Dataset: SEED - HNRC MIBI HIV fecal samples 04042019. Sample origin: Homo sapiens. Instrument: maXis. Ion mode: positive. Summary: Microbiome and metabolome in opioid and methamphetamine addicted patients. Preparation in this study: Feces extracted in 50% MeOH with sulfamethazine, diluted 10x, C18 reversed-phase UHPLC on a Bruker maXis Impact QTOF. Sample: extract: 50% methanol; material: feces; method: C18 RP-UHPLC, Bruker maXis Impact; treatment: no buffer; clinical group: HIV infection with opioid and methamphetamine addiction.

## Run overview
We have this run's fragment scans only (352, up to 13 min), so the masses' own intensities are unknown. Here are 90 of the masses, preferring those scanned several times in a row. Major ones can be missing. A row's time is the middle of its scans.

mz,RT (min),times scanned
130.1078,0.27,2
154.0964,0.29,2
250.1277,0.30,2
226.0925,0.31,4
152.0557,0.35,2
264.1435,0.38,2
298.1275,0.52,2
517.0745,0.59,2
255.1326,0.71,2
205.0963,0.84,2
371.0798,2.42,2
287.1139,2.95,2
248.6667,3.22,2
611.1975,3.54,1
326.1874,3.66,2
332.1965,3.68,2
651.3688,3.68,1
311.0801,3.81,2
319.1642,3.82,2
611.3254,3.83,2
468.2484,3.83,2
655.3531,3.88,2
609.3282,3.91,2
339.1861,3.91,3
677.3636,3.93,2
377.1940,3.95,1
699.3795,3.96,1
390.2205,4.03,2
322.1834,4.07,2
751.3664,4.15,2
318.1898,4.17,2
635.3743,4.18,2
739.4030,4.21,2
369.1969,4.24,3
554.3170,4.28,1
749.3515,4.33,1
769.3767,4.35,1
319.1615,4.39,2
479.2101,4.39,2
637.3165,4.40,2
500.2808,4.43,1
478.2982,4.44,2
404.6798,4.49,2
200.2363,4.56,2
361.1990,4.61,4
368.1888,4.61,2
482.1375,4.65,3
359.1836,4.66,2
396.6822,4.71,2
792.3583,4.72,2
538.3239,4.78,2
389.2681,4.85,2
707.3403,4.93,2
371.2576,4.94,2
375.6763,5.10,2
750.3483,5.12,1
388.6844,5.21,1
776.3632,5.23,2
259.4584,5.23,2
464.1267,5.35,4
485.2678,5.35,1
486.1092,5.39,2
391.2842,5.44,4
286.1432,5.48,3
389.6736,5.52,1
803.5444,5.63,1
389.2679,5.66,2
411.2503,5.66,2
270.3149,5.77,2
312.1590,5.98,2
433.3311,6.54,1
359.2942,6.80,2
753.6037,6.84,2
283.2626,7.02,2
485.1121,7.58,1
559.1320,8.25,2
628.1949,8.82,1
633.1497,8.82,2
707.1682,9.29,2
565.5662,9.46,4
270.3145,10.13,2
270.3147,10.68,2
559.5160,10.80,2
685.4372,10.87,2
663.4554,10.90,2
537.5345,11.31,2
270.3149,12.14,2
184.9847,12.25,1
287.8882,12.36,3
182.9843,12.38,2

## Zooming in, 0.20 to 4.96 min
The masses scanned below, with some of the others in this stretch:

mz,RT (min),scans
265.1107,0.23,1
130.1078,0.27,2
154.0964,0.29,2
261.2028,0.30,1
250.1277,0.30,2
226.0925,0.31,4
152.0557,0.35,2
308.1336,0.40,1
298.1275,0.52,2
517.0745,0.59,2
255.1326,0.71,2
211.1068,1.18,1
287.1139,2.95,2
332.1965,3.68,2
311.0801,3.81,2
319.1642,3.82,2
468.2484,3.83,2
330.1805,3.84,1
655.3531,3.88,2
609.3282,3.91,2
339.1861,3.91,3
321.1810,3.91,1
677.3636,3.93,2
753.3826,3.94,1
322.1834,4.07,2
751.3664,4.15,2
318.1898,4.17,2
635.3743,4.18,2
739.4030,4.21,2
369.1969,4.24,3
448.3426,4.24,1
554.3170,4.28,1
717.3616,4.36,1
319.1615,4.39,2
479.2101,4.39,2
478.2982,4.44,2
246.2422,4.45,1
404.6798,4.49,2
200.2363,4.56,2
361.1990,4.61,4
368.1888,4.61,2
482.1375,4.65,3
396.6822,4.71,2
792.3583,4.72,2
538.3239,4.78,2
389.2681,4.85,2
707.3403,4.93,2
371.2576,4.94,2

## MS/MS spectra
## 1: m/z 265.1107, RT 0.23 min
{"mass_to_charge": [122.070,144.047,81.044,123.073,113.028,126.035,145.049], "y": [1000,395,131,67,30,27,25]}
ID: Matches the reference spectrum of Thiamine. Formula C12H17N4OS, ion [M]+, structure Cc1ncc(C[n+]2csc(CCO)c2C)c(=N)[nH]1.
Annotated peaks: 144.047 = C6H10NOS+; 126.035 = C6H8NS+; 122.070 = C6H8N3+; 81.044 = C4H5N2+

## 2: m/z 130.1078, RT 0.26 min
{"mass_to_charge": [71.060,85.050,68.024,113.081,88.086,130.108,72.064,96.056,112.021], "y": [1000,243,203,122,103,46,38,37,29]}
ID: Ion formula C4H12N5+; adduct and structure open.
Annotated peaks: 130.108 = C4H12N5+ (precursor); 113.081 = C4H9N4+ (loss of NH3); 88.086 = C3H10N3+ (loss of CH2N2); 71.060 = C3H7N2+ (loss of CH5N3)

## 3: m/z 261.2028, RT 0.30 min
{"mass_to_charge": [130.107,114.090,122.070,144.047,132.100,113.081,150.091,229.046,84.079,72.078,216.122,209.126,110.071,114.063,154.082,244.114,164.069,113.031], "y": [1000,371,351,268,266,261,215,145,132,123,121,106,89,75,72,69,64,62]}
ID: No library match. No formula scored well. Small ions: 84.079 C5H10N+.

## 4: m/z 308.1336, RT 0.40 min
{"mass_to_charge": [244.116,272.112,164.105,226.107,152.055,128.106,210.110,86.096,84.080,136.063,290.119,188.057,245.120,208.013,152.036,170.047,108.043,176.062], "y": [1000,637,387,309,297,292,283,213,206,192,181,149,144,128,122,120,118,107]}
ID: Ion formula C12H22NO8+; adduct and structure open.
Annotated peaks: 272.112 = C12H18NO6+ (loss of 2 H2O); 244.116 = C11H18NO5+ (loss of CH2O2 + H2O); 226.107 = C11H16NO4+; 210.110 = C11H16NO3+; 164.105 = C10H14NO+; 152.055 = C4H10NO5+; 128.106 = C7H14NO+; 108.043 = C6H6NO+; 86.096 = C5H12N+; 84.080 = C5H10N+

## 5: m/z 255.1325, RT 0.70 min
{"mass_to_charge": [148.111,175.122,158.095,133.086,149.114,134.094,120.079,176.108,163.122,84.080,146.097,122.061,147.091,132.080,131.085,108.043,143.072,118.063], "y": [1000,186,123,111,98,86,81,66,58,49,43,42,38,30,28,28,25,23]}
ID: C12H19N2O4+; most likely C12H18N2O4 as [M+H]+. No structure assigned.
Annotated peaks: 175.122 = C11H15N2+ (loss of CH4O4); 163.122 = C10H15N2+ (loss of C2H4O4); 158.095 = C11H12N+; 148.111 = C10H14N+; 134.094 = C9H12N+; 133.086 = C6H13O3+; 120.079 = C8H10N+; 84.080 = C5H10N+

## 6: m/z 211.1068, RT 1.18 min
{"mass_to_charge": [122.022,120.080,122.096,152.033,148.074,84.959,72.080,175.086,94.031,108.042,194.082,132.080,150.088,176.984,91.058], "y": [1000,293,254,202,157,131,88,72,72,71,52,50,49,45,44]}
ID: C10H15N2O3+; most likely C10H14N2O3 as [M+H]+. No structure assigned.
Annotated peaks: 175.086 = C10H11N2O+ (loss of 2 H2O); 152.033 = C7H6NO3+ (loss of C3H9N); 148.074 = C9H10NO+ (loss of CH5NO2); 132.080 = C9H10N+ (loss of CH5NO3); 122.096 = C8H12N+ (loss of C2H3NO3); 122.022 = C6H4NO2+ (loss of C4H11NO); 120.080 = C8H10N+ (loss of C2H5NO3); 72.080 = C4H10N+

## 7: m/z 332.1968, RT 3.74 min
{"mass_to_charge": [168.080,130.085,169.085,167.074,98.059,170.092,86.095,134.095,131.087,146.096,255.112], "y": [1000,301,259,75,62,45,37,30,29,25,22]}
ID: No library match. Tentative formulas, best first: C18H26N3O3+ 0.42.

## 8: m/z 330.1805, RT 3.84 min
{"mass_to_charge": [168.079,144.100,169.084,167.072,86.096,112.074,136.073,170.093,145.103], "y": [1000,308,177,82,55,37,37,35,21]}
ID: Tentative composition C18H24N3O3+.
Annotated peaks: 168.079 = C12H10N+; 144.100 = C7H14NO2+; 86.096 = C5H12N+

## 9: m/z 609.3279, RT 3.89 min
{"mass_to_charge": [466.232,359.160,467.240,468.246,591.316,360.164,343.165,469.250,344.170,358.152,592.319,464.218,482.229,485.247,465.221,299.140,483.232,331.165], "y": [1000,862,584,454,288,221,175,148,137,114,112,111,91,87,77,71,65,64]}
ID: C33H45N4O7+; most likely C33H44N4O7 as [M+H]+. No structure assigned. Likely class: Tetrapyrroles and derivatives.
Annotated peaks: 591.316 = C33H43N4O6+ (loss of H2O); 485.247 = C28H37O7+; 483.232 = C28H35O7+; 482.229 = C31H32NO4+; 468.246 = C26H34N3O5+; 467.240 = C28H35O6+; 465.221 = C28H33O6+; 358.152 = C22H20N3O2+; 344.170 = C16H26NO7+; 299.140 = C22H19O+

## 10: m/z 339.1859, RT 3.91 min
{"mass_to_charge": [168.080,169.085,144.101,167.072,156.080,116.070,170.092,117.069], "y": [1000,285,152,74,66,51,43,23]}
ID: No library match. No formula scored well. Small ions: 156.080 C11H10N+, 116.070 C5H10NO2+.

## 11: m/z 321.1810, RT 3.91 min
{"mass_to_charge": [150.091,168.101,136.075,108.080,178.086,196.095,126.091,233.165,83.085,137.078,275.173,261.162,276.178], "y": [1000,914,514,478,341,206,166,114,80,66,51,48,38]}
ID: C17H25N2O4+; most likely C17H24N2O4 as [M+H]+. No structure assigned.
Annotated peaks: 275.173 = C16H23N2O2+ (loss of CH2O2); 233.165 = C14H21N2O+ (loss of C3H4O3); 196.095 = C10H14NO3+; 178.086 = C10H12NO2+; 168.101 = C9H14NO2+; 150.091 = C9H12NO+; 136.075 = C8H10NO+; 126.091 = C7H12NO+; 108.080 = C7H10N+; 83.085 = C6H11+

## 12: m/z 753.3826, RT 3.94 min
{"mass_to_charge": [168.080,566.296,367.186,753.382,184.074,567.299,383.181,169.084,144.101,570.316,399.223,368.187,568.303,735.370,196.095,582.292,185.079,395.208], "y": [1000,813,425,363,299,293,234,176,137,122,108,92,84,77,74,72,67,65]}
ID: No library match. Tentative formulas, best first: C43H53N4O8+ 0.09.

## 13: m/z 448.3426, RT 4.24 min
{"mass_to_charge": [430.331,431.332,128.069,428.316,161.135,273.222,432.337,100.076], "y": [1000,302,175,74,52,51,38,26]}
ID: Ion formula C27H46NO4+; adduct and structure open. Likely class: Steroids and steroid derivatives.
Annotated peaks: 430.331 = C27H44NO3+ (loss of H2O); 128.069 = C6H10NO2+

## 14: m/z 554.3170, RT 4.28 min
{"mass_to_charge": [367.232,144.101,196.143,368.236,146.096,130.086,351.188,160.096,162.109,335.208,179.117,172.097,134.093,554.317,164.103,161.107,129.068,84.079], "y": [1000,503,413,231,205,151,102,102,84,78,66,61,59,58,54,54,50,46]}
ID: C26H44N5O8+; most likely C26H43N5O8 as [M+H]+. No structure assigned. Likely class: Carboxylic acids and derivatives.
Annotated peaks: 554.317 = C26H44N5O8+ (precursor); 351.188 = C18H27N2O5+; 335.208 = C17H27N4O3+; 196.143 = C10H18N3O+; 179.117 = C10H15N2O+; 172.097 = C8H14NO3+; 161.107 = C10H13N2+; 160.096 = C7H14NO3+; 146.096 = C10H12N+; 144.101 = C7H14NO2+; 130.086 = C6H12NO2+; 129.068 = C10H9+

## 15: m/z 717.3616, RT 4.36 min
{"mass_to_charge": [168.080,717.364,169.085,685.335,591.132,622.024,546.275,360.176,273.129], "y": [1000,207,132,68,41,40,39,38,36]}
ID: Tentative composition C43H49N4O6+.
Annotated peaks: 717.364 = C43H49N4O6+ (precursor); 685.335 = C42H45N4O5+ (loss of CH4O); 168.080 = C12H10N+
Ranked candidates for C43H48N4O6 [M+H]+: 30% COC(=O)C1=C2Nc3ccccc3C23CCN2CC(CC4=CC5(CCO)CC(C(=O)OC)=C6Nc7ccccc7C67CCN(C4)C57)=CC(CCO)(C1)C23; 7% COC(=O)C1=C2Nc3ccccc3C23CCN2CC(CC4CN5CCC67C(=C(C(=O)OC)CC8(CCOC48)C56)Nc4ccccc47)=CC(CCO)(C1)C23; 6% COC(=O)C1=C2Nc3ccccc3C23CCN2C(CC4CN5CCC67C(=C(C(=O)OC)CC8(CCOC48)C56)Nc4ccccc47)=CCC(CCO)(C1)C23; 57% not listed

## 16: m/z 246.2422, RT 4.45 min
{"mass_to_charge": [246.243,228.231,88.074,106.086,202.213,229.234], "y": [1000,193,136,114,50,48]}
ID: Ion formula C14H32NO2+; adduct and structure open. Likely class: Fatty Acyls.
Annotated peaks: 246.243 = C14H32NO2+ (precursor); 228.231 = C14H30NO+ (loss of H2O)

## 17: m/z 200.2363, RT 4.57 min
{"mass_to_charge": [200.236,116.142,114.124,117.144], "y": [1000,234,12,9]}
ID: Ion formula C13H30N+; adduct and structure open. Likely class: Organonitrogen compounds.
Annotated peaks: 200.236 = C13H30N+ (precursor); 116.142 = C7H18N+ (loss of C6H12)

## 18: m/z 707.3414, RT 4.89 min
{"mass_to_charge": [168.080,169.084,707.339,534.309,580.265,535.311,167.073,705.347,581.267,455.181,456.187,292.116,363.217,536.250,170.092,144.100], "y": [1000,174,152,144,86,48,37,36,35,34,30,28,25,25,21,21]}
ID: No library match. Tentative formulas, best first: C41H47N4O7+ 0.09.

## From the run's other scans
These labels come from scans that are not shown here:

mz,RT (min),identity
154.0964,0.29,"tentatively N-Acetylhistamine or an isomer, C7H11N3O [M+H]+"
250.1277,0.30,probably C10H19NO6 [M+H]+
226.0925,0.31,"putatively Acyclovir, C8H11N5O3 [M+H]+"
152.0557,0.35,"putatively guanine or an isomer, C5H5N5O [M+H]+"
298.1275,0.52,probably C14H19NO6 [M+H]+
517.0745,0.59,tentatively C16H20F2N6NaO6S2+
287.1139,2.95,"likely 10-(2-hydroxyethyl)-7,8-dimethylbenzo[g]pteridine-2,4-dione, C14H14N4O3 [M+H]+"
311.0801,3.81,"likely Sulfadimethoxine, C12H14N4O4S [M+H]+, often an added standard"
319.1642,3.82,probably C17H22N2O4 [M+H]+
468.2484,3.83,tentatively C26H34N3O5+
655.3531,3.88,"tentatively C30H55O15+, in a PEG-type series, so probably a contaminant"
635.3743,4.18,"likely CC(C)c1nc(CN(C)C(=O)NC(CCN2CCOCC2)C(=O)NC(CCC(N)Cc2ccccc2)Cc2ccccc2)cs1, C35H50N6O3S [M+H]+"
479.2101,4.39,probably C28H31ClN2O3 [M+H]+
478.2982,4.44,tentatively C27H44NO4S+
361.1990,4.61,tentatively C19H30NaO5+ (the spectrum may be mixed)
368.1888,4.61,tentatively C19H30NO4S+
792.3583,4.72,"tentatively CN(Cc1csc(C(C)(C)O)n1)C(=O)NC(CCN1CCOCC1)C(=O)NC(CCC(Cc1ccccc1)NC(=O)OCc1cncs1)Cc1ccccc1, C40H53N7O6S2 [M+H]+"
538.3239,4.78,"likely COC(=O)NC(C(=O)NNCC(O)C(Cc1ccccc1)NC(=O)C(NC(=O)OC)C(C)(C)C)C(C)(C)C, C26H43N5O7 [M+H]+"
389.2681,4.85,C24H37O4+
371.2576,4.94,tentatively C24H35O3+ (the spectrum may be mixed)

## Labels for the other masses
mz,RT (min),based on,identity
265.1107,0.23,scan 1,"putatively Thiamine, C12H17N4OS [M]+"
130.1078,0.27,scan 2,C4H12N5+
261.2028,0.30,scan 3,not assigned
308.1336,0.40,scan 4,C12H22NO8+
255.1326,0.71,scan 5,probably C12H18N2O4 [M+H]+
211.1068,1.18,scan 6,probably C10H14N2O3 [M+H]+
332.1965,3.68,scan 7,not assigned
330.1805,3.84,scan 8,tentatively C18H24N3O3+
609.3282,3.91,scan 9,probably C33H44N4O7 [M+H]+
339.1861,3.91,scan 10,not assigned
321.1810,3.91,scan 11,probably C17H24N2O4 [M+H]+
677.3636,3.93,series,"probably an ethoxylated polymer, one of a series with steps of C2H4O"
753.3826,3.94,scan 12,not assigned
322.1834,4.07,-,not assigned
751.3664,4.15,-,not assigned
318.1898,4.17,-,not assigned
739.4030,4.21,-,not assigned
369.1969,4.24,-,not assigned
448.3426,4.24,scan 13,C27H46NO4+
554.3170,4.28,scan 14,probably C26H43N5O8 [M+H]+
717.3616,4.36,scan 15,tentatively C43H49N4O6+
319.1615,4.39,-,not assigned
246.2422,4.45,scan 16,C14H32NO2+
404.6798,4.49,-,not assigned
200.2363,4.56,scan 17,C13H30N+
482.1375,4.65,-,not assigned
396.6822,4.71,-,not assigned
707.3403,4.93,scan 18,not assigned